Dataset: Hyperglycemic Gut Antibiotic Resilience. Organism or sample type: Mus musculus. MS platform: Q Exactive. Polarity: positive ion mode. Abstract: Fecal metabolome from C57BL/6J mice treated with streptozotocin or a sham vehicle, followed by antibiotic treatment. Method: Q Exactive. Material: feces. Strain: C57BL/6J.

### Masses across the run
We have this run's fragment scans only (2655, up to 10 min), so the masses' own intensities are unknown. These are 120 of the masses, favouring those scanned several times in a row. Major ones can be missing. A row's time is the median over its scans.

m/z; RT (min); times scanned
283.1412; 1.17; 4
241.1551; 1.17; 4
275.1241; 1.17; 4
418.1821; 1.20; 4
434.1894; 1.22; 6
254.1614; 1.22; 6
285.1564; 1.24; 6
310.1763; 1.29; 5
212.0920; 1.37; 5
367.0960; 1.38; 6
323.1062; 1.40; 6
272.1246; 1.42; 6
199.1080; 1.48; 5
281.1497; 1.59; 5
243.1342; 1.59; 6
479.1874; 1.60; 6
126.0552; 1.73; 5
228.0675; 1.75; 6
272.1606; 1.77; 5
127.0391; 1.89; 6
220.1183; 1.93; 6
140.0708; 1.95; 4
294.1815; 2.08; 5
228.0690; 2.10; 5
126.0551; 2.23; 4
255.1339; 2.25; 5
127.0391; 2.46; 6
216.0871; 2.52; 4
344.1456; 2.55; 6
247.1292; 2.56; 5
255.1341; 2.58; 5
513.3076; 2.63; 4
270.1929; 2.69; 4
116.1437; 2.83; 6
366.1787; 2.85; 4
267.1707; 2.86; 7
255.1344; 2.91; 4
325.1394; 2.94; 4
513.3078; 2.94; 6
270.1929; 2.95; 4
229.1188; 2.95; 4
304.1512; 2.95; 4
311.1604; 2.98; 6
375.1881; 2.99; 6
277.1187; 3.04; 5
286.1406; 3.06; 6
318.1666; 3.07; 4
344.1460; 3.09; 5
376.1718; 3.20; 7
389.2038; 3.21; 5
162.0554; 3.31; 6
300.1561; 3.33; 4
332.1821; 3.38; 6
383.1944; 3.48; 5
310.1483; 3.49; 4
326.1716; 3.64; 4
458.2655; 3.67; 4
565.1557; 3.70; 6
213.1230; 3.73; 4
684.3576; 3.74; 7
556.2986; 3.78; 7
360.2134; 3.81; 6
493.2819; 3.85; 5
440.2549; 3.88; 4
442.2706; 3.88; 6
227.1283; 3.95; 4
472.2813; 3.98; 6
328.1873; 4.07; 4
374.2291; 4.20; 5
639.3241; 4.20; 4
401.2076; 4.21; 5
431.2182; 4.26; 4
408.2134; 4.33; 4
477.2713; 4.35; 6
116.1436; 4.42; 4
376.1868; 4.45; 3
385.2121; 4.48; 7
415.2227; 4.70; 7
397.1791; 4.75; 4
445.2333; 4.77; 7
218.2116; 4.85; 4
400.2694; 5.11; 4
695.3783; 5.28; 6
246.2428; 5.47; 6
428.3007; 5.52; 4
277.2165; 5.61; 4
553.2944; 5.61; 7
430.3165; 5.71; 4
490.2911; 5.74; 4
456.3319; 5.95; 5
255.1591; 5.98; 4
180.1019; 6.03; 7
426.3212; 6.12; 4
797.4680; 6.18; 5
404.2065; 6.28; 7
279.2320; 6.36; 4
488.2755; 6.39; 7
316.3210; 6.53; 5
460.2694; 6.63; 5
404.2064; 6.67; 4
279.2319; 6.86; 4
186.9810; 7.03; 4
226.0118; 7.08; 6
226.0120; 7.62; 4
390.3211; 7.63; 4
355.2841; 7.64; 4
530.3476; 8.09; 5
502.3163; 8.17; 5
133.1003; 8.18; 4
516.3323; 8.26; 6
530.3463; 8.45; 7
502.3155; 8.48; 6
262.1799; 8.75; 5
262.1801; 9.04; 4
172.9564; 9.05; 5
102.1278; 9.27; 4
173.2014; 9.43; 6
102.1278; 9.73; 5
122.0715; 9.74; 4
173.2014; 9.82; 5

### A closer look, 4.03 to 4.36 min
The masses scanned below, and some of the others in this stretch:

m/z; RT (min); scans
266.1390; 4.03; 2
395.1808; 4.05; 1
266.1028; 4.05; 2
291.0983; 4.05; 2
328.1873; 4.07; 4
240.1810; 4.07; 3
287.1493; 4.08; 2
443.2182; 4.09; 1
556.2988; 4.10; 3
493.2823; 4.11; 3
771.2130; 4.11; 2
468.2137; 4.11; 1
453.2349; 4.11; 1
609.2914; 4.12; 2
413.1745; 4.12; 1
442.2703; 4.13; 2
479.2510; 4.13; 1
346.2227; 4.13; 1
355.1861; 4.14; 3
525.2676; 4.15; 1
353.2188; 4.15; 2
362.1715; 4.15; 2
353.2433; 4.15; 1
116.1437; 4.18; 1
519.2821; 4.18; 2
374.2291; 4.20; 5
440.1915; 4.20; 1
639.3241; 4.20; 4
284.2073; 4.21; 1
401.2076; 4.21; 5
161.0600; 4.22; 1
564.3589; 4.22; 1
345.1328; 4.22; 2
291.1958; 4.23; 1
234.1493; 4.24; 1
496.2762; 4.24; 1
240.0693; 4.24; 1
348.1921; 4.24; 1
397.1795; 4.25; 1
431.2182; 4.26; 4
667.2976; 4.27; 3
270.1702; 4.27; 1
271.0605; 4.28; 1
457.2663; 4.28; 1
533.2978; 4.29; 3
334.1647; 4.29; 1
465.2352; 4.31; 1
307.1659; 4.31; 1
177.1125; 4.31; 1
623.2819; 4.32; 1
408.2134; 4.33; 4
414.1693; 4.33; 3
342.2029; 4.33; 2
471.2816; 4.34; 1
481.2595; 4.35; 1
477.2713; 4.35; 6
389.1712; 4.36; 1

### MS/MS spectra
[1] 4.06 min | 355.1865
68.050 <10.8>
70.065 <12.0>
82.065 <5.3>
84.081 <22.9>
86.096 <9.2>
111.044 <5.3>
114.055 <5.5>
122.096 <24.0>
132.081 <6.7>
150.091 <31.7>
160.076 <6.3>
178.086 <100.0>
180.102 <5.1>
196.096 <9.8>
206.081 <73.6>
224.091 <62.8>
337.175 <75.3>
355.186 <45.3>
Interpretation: Ion C17H27N2O6+, likely [M+H]+ of C17H26N2O6; structure open. Class: Carboxylic acids and derivatives.
Peaks: 355.186: precursor; 337.175: C17H25N2O5+; 224.091: C11H14NO4+; 206.081: C11H12NO3+; 196.096: C10H14NO3+; 180.102: C10H14NO2+; 178.086: C10H12NO2+; 160.076: C10H10NO+; 150.091: C9H12NO+; 132.081: C9H10N+; 122.096: C8H12N+; 114.055: C5H8NO2+; 111.044: C6H7O2+; 86.096: C5H12N+; 84.081: C5H10N+; 82.065: C5H8N+; 70.065: C4H8N+; 68.050: C4H6N+

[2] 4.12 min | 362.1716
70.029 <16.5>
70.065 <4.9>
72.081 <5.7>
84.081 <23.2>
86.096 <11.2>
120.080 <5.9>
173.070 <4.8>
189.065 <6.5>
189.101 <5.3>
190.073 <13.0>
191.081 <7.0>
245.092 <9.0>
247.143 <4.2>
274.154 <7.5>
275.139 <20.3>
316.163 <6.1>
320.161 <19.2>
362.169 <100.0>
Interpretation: Best ion formula, uncertain: C18H24N3O5+.
Peaks: 362.169: precursor; 320.161: C16H22N3O4+; 275.139: C15H19N2O3+; 274.154: C15H20N3O2+; 247.143: C14H19N2O2+; 245.092: C13H13N2O3+; 191.081: C10H11N2O2+; 190.073: C10H10N2O2+•; 189.101: C11H13N2O+; 189.065: C10H9N2O2+; 173.070: C10H9N2O+; 120.080: C8H10N+; 86.096: C5H12N+; 84.081: C5H10N+; 72.081: C4H10N+; 70.065: C4H8N+; 70.029: C3H4NO+

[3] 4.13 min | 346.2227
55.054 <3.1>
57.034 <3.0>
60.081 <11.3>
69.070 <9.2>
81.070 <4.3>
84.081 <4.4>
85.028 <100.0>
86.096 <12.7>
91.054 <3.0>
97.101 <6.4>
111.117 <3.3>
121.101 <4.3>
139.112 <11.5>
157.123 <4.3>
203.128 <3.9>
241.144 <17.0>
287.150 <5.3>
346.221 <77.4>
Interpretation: Lipid: CAR 10:1;O2 (C17H31NO6, [M+H]+).
Peaks: 346.221: precursor; 287.150: C14H23O6+; 241.144: C13H21O4+; 157.123: C9H17O2+; 139.112: C9H15O+; 121.101: C9H13+; 97.101: C7H13+; 86.096: C5H12N+; 85.028: C4H5O2+; 84.081: C5H10N+; 81.070: C6H9+; 69.070: C5H9+; 60.081: C3H10N+

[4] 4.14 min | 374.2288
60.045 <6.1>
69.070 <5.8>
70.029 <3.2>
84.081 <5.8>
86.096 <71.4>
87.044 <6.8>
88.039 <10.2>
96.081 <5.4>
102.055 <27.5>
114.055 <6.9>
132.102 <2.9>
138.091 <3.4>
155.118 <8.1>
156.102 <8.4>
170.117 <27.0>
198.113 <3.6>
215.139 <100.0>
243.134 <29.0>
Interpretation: Ion C17H32N3O6+, likely [M+H]+ of C17H31N3O6; structure open. Class: Polypeptides.
Peaks: 243.134: C11H19N2O4+; 215.139: C10H19N2O3+; 170.117: C9H16NO2+; 156.102: C8H14NO2+; 155.118: C8H15N2O+; 114.055: C5H8NO2+; 102.055: C4H8NO2+; 96.081: C6H10N+; 88.039: C3H6NO2+; 87.044: C4H7O2+; 86.096: C5H12N+; 84.081: C5H10N+; 69.070: C5H9+; 60.045: C2H6NO+

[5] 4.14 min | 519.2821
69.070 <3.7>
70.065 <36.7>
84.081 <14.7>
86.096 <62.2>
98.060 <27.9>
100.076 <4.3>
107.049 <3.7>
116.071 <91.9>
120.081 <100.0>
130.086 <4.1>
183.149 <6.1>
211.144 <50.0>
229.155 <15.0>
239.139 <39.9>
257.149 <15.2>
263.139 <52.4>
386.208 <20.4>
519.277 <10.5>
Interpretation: Ion C26H39N4O7+, likely [M+H]+ of C26H38N4O7; structure open. Class: Carboxylic acids and derivatives.
Peaks: 519.277: precursor; 386.208: C21H28N3O4+; 263.139: C14H19N2O3+; 257.149: C12H21N2O4+; 239.139: C12H19N2O3+; 229.155: C11H21N2O3+; 211.144: C11H19N2O2+; 183.149: C10H19N2O+; 130.086: C6H12NO2+; 120.081: C8H10N+; 116.071: C5H10NO2+; 100.076: C5H10NO+; 98.060: C5H8NO+; 86.096: C5H12N+; 84.081: C5H10N+; 70.065: C4H8N+

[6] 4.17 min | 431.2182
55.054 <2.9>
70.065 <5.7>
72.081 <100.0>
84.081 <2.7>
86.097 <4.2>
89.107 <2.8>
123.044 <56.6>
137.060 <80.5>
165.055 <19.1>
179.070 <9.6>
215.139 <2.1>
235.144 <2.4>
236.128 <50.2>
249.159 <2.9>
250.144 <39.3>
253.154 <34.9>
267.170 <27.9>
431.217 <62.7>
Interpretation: Ion C23H31N2O6+, likely [M+H]+ of C23H30N2O6; structure open. Class: Phenols.
Candidates for C23H30N2O6 [M+H]+, with the chance of each: COc1cc(CCC(=O)NCCCCNC(=O)CCc2ccc(O)c(O)c2)ccc1O (in silico), p=0.20; COc1ccc(CCC(=O)NCCCCNC(=O)CCc2ccc(O)c(O)c2)cc1O (in silico), p=0.03; something else, p=0.77
Peaks: 431.217: precursor; 267.170: C14H23N2O3+; 253.154: C13H21N2O3+; 250.144: C14H20NO3+; 236.128: C13H18NO3+; 179.070: C10H11O3+; 165.055: C9H9O3+; 137.060: C8H9O2+; 123.044: C7H7O2+; 86.097: C5H12N+; 72.081: C4H10N+; 70.065: C4H8N+

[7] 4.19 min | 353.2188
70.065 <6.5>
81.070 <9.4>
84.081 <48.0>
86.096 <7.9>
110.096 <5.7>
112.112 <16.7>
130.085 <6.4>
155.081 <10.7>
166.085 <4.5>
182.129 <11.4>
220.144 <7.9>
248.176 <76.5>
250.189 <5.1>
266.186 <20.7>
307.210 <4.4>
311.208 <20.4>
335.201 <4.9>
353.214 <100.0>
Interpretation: Precursor loses C2H2O to 311.208. Tentative formulas, best first: C17H29N4O4+ 0.66. The first would be C17H28N4O4 as [M+H]+. Under C17H29N4O4+: peaks explained: 311.208 C15H27N4O3+, 266.186 C14H24N3O2+, 248.176 C14H22N3O+, 220.144 C12H18N3O+, 182.129 C9H16N3O+, 155.081 C7H11N2O2+, 130.085 C6H12NO2+, 112.112 C7H14N+, 110.096 C7H12N+, 86.096 C5H12N+, 84.081 C5H10N+, 81.070 C6H9+, 70.065 C4H8N+.

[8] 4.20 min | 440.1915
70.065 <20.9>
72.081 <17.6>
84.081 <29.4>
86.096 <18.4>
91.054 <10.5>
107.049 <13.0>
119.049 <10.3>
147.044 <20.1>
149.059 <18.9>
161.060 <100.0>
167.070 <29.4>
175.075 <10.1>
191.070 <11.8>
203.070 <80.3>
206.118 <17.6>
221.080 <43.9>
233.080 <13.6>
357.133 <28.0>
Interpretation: Ion formula C21H30NO9+; adduct and structure open.
Peaks: 357.133: C20H21O6+; 233.080: C13H13O4+; 221.080: C12H13O4+; 206.118: C12H16NO2+; 203.070: C12H11O3+; 191.070: C11H11O3+; 175.075: C11H11O2+; 167.070: C9H11O3+; 161.060: C10H9O2+; 149.059: C9H9O2+; 147.044: C9H7O2+; 119.049: C8H7O+; 107.049: C7H7O+; 91.054: C7H7+

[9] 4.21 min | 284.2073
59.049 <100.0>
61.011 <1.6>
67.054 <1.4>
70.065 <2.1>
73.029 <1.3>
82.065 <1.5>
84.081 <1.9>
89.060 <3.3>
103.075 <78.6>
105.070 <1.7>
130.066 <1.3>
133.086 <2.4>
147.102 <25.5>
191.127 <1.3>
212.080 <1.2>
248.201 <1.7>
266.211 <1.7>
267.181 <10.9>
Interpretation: [M+NH4]+ of C12H26O6, probably 2,5,8,11,14,17-Hexaoxaoctadecane, COCCOCCOCCOCCOCCOC. Class: Organooxygen compounds.
Candidates for C12H26O6 [M+NH4]+, with the chance of each: 2,5,8,11,14,17-Hexaoxaoctadecane, COCCOCCOCCOCCOCCOC, p=0.86; something else, p=0.14
Peaks: 267.181: C12H27O6+; 147.102: C7H15O3+ from *CCOCCOCCOC; 103.075: C5H11O2+ from *CCOCCOC; 59.049: C3H7O+

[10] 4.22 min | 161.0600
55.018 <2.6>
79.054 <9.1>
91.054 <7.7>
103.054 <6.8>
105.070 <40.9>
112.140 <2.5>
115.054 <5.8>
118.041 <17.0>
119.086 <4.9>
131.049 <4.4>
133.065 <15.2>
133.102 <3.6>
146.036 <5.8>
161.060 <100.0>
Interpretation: Ion formula C10H9O2+; adduct and structure open. Class: Cinnamic acids and derivatives. May be an in-source fragment.
Peaks: 161.060: precursor; 146.036: C9H6O2+•; 133.065: C9H9O+; 131.049: C9H7O+; 118.041: C8H6O+•; 115.054: C9H7+; 105.070: C8H9+; 103.054: C8H7+; 91.054: C7H7+; 79.054: C6H7+; 55.018: C3H3O+

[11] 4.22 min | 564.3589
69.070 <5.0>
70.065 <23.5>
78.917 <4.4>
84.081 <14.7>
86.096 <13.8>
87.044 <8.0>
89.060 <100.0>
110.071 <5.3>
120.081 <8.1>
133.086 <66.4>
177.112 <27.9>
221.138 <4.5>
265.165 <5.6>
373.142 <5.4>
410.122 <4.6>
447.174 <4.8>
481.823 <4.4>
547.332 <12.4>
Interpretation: Ion formula C24H54NO13+; adduct and structure open. Class: Organooxygen compounds.
Peaks: 547.332: C24H51O13+; 265.165: C12H25O6+; 221.138: C10H21O5+; 177.112: C8H17O4+; 133.086: C6H13O3+; 89.060: C4H9O2+; 87.044: C4H7O2+; 69.070: C5H9+

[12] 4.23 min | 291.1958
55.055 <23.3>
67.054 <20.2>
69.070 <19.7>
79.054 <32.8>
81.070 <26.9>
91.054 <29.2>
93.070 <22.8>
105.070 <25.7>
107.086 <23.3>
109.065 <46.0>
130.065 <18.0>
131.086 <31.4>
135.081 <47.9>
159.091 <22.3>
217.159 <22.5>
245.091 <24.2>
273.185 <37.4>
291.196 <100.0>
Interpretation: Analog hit: FA 18:3;O2 | [M+H-H2O]+ | delta -2.0157 | -H2. That gives C18H27O3+. The formula is firmer than the structure.
Peaks: 291.196: precursor; 273.185: C18H25O2+; 135.081: C9H11O+; 131.086: C10H11+; 109.065: C7H9O+; 107.086: C8H11+; 105.070: C8H9+; 93.070: C7H9+; 91.054: C7H7+; 81.070: C6H9+; 79.054: C6H7+; 69.070: C5H9+; 67.054: C5H7+; 55.055: C4H7+

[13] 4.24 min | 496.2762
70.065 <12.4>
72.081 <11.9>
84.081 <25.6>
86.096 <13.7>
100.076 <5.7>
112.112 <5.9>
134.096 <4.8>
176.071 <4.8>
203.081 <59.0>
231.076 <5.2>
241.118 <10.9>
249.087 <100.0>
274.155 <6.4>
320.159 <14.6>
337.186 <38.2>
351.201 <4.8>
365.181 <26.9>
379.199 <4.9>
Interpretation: By mass alone: 112.112 C7H14N+, 86.096 C5H12N+, 84.081 C5H10N+, 72.081 C4H10N+, 70.065 C4H8N+.

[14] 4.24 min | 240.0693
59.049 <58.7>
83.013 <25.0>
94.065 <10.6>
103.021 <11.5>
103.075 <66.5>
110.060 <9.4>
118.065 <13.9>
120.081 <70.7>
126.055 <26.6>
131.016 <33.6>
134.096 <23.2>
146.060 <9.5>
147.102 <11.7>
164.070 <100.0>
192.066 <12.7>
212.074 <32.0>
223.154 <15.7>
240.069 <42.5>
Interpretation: Precursor loses CO to 212.074, CH4S to 192.066. Tentative formulas, best first: C11H14NO3S+ 0.72. The first would be C11H13NO3S as [M+H]+. Under C11H14NO3S+: peaks explained: 212.074 C10H14NO2S+, 192.066 C10H10NO3+, 164.070 C9H10NO2+, 146.060 C9H8NO+, 134.096 C9H12N+, 131.016 C5H7O2S+, 126.055 C6H8NO2+, 120.081 C8H10N+, 118.065 C8H8N+, 110.060 C6H8NO+, 103.075 C5H11O2+, 103.021 C4H7OS+, 94.065 C6H8N+, 83.013 C4H3O2+, 59.049 C3H7O+.

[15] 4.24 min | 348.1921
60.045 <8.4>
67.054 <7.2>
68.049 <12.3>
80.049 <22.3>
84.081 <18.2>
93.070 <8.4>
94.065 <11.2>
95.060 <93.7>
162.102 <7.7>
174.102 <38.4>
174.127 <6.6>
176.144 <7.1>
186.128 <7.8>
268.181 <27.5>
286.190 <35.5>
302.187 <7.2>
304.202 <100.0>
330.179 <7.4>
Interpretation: Best ion formula, uncertain: C18H26N3O4+.
Peaks: 304.202: C17H26N3O2+; 302.187: C17H24N3O2+; 286.190: C17H24N3O+; 268.181: C17H22N3+; 186.128: C13H16N+; 176.144: C12H18N+; 174.102: C10H12N3+; 162.102: C9H12N3+; 95.060: C5H7N2+; 94.065: C6H8N+; 93.070: C7H9+; 84.081: C5H10N+; 80.049: C5H6N+; 68.049: C4H6N+; 67.054: C5H7+; 60.045: C2H6NO+

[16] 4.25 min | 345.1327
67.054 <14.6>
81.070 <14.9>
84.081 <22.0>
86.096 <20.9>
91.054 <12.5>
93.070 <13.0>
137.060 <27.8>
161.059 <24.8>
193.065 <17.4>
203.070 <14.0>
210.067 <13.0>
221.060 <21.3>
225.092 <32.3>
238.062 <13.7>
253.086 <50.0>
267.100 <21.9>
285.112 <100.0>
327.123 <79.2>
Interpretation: Precursor loses C2H4O2 to 285.112. By mass alone: 93.070 C7H9+, 91.054 C7H7+, 86.096 C5H12N+, 84.081 C5H10N+, 81.070 C6H9+, 67.054 C5H7+.

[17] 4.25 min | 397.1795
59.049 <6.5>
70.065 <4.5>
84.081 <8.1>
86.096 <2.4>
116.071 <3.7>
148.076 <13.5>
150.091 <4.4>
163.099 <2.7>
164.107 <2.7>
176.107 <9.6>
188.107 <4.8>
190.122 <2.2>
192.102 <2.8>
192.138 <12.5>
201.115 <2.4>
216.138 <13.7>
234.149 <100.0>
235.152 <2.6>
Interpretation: Best ion formula, uncertain: C19H29N2O5S+.
Peaks: 234.149: C14H20NO2+; 216.138: C14H18NO+; 192.138: C12H18NO+; 188.107: C12H14NO+; 176.107: C11H14NO+; 150.091: C9H12NO+; 148.076: C9H10NO+; 84.081: C5H10N+; 70.065: C4H8N+; 59.049: C3H7O+

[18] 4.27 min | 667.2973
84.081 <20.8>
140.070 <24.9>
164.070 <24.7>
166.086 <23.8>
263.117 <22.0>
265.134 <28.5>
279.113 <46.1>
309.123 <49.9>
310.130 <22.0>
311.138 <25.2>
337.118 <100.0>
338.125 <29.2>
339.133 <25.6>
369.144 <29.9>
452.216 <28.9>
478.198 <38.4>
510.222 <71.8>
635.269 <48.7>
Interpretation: Ion C34H43N4O10+, likely [M+H]+ of C34H42N4O10; structure open.
Candidates for C34H42N4O10 [M+H]+, with the chance of each: COC(=O)C1C(=O)C2=C(C)C(CC3NC(=O)C(C)=C3CCO)=NC2C1c1[nH]c(CC2NC(=O)C(C(O)CO)=C2C)c(C)c1CCC(=O)O, p=0.15; something else, p=0.85
Peaks: 635.269: C33H39N4O9+; 510.222: C27H32N3O7+; 478.198: C26H28N3O6+; 452.216: C25H30N3O5+; 369.144: C20H21N2O5+; 339.133: C19H19N2O4+; 338.125: C19H18N2O4+•; 337.118: C19H17N2O4+; 311.138: C18H19N2O3+; 310.130: C15H20NO6+; 309.123: C18H17N2O3+; 279.113: C17H15N2O2+; 265.134: C17H17N2O+; 263.117: C17H15N2O+; 166.086: C9H12NO2+; 164.070: C9H10NO2+; 140.070: C7H10NO2+; 84.081: C5H10N+

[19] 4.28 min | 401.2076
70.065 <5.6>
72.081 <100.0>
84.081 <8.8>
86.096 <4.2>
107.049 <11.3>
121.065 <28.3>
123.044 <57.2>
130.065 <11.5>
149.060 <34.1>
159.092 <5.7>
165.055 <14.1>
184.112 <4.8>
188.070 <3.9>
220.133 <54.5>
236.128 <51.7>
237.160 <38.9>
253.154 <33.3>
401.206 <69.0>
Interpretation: Ion C22H29N2O5+, likely [M+H]+ of C22H28N2O5; structure open. Class: Phenols.
Candidates for C22H28N2O5 [M+H]+, with the chance of each: O=C(CCc1ccc(O)cc1)NCCCCNC(=O)CCc1ccc(O)c(O)c1 (in silico), p=0.21; something else, p=0.79
Peaks: 401.206: precursor; 253.154: C13H21N2O3+; 237.160: C13H21N2O2+; 236.128: C13H18NO3+; 220.133: C13H18NO2+; 184.112: C13H14N+; 165.055: C9H9O3+; 159.092: C10H11N2+; 149.060: C9H9O2+; 130.065: C9H8N+; 123.044: C7H7O2+; 121.065: C8H9O+; 107.049: C7H7O+; 86.096: C5H12N+; 84.081: C5H10N+; 72.081: C4H10N+; 70.065: C4H8N+

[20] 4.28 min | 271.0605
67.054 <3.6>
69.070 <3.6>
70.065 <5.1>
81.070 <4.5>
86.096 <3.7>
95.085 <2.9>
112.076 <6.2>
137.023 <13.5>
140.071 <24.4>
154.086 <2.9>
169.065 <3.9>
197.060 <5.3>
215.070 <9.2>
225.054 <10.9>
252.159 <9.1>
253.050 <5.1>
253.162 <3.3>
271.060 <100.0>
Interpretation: Precursor loses H2O to 253.050, CH2O2 to 225.054, C2H2O3 to 197.060. By mass alone: 154.086 C8H12NO2+, 140.071 C7H10NO2+, 86.096 C5H12N+, 70.065 C4H8N+, 69.070 C5H9+, 67.054 C5H7+.

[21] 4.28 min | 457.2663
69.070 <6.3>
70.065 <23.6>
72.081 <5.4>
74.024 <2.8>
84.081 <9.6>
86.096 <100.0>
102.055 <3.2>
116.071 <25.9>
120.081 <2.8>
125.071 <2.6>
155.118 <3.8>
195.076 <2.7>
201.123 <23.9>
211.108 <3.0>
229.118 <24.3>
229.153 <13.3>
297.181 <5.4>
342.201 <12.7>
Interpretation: Ion C21H37N4O7+, likely [M+H]+ of C21H36N4O7; structure open.
Peaks: 342.201: C16H28N3O5+; 297.181: C15H25N2O4+; 229.118: C10H17N2O4+; 201.123: C9H17N2O3+; 116.071: C5H10NO2+; 86.096: C5H12N+; 84.081: C5H10N+; 72.081: C4H10N+; 70.065: C4H8N+; 69.070: C5H9+

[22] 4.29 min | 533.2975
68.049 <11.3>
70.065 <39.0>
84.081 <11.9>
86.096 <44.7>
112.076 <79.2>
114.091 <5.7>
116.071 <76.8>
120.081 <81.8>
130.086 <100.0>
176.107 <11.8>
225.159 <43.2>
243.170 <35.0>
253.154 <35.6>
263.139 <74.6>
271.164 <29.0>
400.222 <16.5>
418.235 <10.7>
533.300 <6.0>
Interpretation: Ion C27H41N4O7+, likely [M+H]+ of C27H40N4O7; structure open.
Peaks: 533.300: precursor; 418.235: C22H32N3O5+; 400.222: C22H30N3O4+; 271.164: C13H23N2O4+; 263.139: C14H19N2O3+; 253.154: C13H21N2O3+; 243.170: C12H23N2O3+; 225.159: C12H21N2O2+; 176.107: C11H14NO+; 130.086: C6H12NO2+; 120.081: C8H10N+; 116.071: C5H10NO2+; 114.091: C6H12NO+; 112.076: C6H10NO+; 86.096: C5H12N+; 84.081: C5H10N+; 70.065: C4H8N+; 68.049: C4H6N+

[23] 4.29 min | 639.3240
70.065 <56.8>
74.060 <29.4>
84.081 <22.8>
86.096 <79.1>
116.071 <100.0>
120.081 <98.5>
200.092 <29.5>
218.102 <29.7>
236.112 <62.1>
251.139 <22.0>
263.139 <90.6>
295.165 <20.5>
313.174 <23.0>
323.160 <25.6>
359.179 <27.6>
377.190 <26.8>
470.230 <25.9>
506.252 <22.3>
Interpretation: Ion C30H47N4O11+, likely [M+H]+ of C30H46N4O11; structure open.
Candidates for C30H46N4O11 [M+H]+, with the chance of each: CCC(C)C(NC(=O)C(NCC(=O)C(O)C(O)C(O)CO)C(C)O)C(=O)NC(Cc1ccccc1)C(=O)N1CCCC1C(=O)O (in silico), p=0.22; something else, p=0.78
Peaks: 470.230: C27H34O7+•; 377.190: C11H29N4O10+; 323.160: C16H23N2O5+; 295.165: C15H23N2O4+; 263.139: C14H19N2O3+; 251.139: C13H19N2O3+; 236.112: C9H18NO6+; 218.102: C9H16NO5+; 200.092: C9H14NO4+; 120.081: C8H10N+; 116.071: C5H10NO2+; 86.096: C5H12N+; 84.081: C5H10N+; 74.060: C3H8NO+; 70.065: C4H8N+

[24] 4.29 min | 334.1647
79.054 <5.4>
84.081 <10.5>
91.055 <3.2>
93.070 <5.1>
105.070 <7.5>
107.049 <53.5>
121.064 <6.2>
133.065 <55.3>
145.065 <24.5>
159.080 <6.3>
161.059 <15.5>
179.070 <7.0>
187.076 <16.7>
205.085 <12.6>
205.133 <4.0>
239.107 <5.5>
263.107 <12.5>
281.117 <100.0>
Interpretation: Ion C18H24NO5+, likely [M+NH4]+ of C18H20O5; structure open.
Peaks: 281.117: C18H17O3+; 263.107: C18H15O2+; 239.107: C16H15O2+; 205.085: C12H13O3+; 187.076: C12H11O2+; 179.070: C10H11O3+; 161.059: C10H9O2+; 159.080: C11H11O+; 145.065: C10H9O+; 133.065: C9H9O+; 121.064: C8H9O+; 107.049: C7H7O+; 105.070: C8H9+; 93.070: C7H9+; 79.054: C6H7+

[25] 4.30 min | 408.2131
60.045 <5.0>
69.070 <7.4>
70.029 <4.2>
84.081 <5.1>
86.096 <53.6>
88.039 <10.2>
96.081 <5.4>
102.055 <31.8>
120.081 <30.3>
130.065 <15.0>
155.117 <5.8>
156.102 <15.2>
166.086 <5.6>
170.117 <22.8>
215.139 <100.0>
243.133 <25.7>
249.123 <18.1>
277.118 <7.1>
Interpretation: Ion C20H30N3O6+, likely [M+H]+ of C20H29N3O6; structure open. Class: Polypeptides.
Peaks: 277.118: C14H17N2O4+; 249.123: C13H17N2O3+; 243.133: C11H19N2O4+; 215.139: C10H19N2O3+; 170.117: C9H16NO2+; 166.086: C9H12NO2+; 156.102: C8H14NO2+; 155.117: C8H15N2O+; 130.065: C9H8N+; 120.081: C8H10N+; 102.055: C4H8NO2+; 96.081: C6H10N+; 88.039: C3H6NO2+; 86.096: C5H12N+; 84.081: C5H10N+; 70.029: C3H4NO+; 69.070: C5H9+; 60.045: C2H6NO+

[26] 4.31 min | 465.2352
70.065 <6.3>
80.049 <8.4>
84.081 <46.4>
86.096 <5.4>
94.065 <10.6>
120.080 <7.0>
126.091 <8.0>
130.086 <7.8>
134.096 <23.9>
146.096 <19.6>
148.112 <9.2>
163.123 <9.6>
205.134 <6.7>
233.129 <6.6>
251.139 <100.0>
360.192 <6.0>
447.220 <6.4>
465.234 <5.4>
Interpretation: Best ion formula, uncertain: C22H33N4O7+. Another ion of the same compound would help confirm this.
Peaks: 465.234: precursor; 360.192: C19H26N3O4+; 251.139: C13H19N2O3+; 233.129: C13H17N2O2+; 205.134: C12H17N2O+; 163.123: C10H15N2+; 148.112: C10H14N+; 146.096: C10H12N+; 134.096: C9H12N+; 130.086: C6H12NO2+; 126.091: C7H12NO+; 120.080: C8H10N+; 94.065: C6H8N+; 86.096: C5H12N+; 84.081: C5H10N+; 80.049: C5H6N+; 70.065: C4H8N+

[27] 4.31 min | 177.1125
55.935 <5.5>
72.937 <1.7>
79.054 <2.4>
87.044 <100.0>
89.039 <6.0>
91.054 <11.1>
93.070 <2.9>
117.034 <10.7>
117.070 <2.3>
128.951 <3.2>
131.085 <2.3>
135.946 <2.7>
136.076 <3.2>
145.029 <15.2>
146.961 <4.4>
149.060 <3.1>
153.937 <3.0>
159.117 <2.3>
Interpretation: Ion C8H17O4+, likely [M+H]+ of C8H16O4; structure open. A better scan would help confirm this.
Candidates for C8H16O4 [M+H]+, with the chance of each: 2-(2-ethoxyethoxy)ethyl acetate, CCOCCOCCOC(C)=O, p=0.42; something else, p=0.58
Peaks: 91.054: C7H7+; 89.039: C7H5+; 87.044: C4H7O2+

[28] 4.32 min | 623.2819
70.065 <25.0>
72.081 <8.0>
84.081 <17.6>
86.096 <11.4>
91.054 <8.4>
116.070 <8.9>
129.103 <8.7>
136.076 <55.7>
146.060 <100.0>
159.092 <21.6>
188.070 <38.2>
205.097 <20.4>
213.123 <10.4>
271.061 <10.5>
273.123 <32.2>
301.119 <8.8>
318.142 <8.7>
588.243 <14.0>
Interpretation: Best ion formula, uncertain: C31H39N6O8+.
Peaks: 588.243: C31H34N5O7+; 273.123: C15H17N2O3+; 213.123: C10H17N2O3+; 205.097: C11H13N2O2+; 188.070: C11H10NO2+; 159.092: C10H11N2+; 146.060: C9H8NO+; 136.076: C8H10NO+; 129.103: C6H13N2O+; 116.070: C5H10NO2+; 91.054: C7H7+; 86.096: C5H12N+; 84.081: C5H10N+; 72.081: C4H10N+; 70.065: C4H8N+

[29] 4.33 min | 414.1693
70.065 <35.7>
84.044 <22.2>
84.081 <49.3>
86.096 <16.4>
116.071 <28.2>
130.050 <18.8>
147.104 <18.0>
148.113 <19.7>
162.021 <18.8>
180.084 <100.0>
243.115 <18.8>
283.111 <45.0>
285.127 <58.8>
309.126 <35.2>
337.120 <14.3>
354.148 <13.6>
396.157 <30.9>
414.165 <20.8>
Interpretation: Precursor loses C2H4O2 to 354.148, C5H7NO3 to 285.127. By mass alone: 148.113 C10H14N+, 130.050 C5H8NO3+, 116.071 C5H10NO2+, 86.096 C5H12N+, 84.081 C5H10N+, 84.044 C4H6NO+, 70.065 C4H8N+. Tentative formulas, best first: C18H28N3O6S+ 0.43.

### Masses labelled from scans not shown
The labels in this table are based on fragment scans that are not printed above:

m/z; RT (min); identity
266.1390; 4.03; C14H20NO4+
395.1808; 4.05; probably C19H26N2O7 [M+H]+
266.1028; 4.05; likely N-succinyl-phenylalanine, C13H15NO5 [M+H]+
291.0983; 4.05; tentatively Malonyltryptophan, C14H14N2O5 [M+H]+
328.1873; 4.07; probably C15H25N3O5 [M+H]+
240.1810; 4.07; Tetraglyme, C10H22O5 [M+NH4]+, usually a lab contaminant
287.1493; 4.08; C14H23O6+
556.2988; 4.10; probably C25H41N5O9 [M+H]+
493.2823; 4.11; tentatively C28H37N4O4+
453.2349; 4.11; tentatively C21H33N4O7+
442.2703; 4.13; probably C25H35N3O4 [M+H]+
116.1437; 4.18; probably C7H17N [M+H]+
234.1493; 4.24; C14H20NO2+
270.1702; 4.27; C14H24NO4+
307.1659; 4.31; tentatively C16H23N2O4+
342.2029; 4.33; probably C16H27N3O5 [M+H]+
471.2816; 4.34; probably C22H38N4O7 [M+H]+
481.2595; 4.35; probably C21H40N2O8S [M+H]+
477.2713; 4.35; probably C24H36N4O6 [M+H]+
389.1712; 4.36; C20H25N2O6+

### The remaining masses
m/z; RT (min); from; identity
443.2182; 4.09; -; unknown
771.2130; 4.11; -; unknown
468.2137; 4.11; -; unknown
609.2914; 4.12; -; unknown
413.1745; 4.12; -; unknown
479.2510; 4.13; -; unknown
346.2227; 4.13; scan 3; CAR 10:1;O2, C17H31NO6 [M+H]+
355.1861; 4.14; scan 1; probably C17H26N2O6 [M+H]+
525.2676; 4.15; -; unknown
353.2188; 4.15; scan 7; unknown
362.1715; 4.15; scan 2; tentatively C18H24N3O5+
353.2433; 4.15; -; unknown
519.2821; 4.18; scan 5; probably C26H38N4O7 [M+H]+
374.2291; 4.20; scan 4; probably C17H31N3O6 [M+H]+
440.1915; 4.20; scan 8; C21H30NO9+
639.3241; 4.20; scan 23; probably C30H46N4O11 [M+H]+
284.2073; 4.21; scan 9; likely 2,5,8,11,14,17-Hexaoxaoctadecane, C12H26O6 [M+NH4]+, usually a lab contaminant
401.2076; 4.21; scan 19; probably C22H28N2O5 [M+H]+
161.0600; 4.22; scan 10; C10H9O2+
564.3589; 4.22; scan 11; C24H54NO13+
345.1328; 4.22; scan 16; unknown
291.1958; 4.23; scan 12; C18H27O3+
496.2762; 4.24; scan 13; unknown
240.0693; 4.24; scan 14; unknown
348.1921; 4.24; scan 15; tentatively C18H26N3O4+
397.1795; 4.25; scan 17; tentatively C19H29N2O5S+
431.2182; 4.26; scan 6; probably C23H30N2O6 [M+H]+
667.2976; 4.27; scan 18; probably C34H42N4O10 [M+H]+
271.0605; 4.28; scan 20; unknown
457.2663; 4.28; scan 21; probably C21H36N4O7 [M+H]+
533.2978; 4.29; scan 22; probably C27H40N4O7 [M+H]+
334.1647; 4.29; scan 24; probably C18H20O5 [M+NH4]+
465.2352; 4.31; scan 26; tentatively C22H33N4O7+
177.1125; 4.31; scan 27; probably C8H16O4 [M+H]+
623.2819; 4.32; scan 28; tentatively C31H39N6O8+
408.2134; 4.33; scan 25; probably C20H29N3O6 [M+H]+
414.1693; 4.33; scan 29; unknown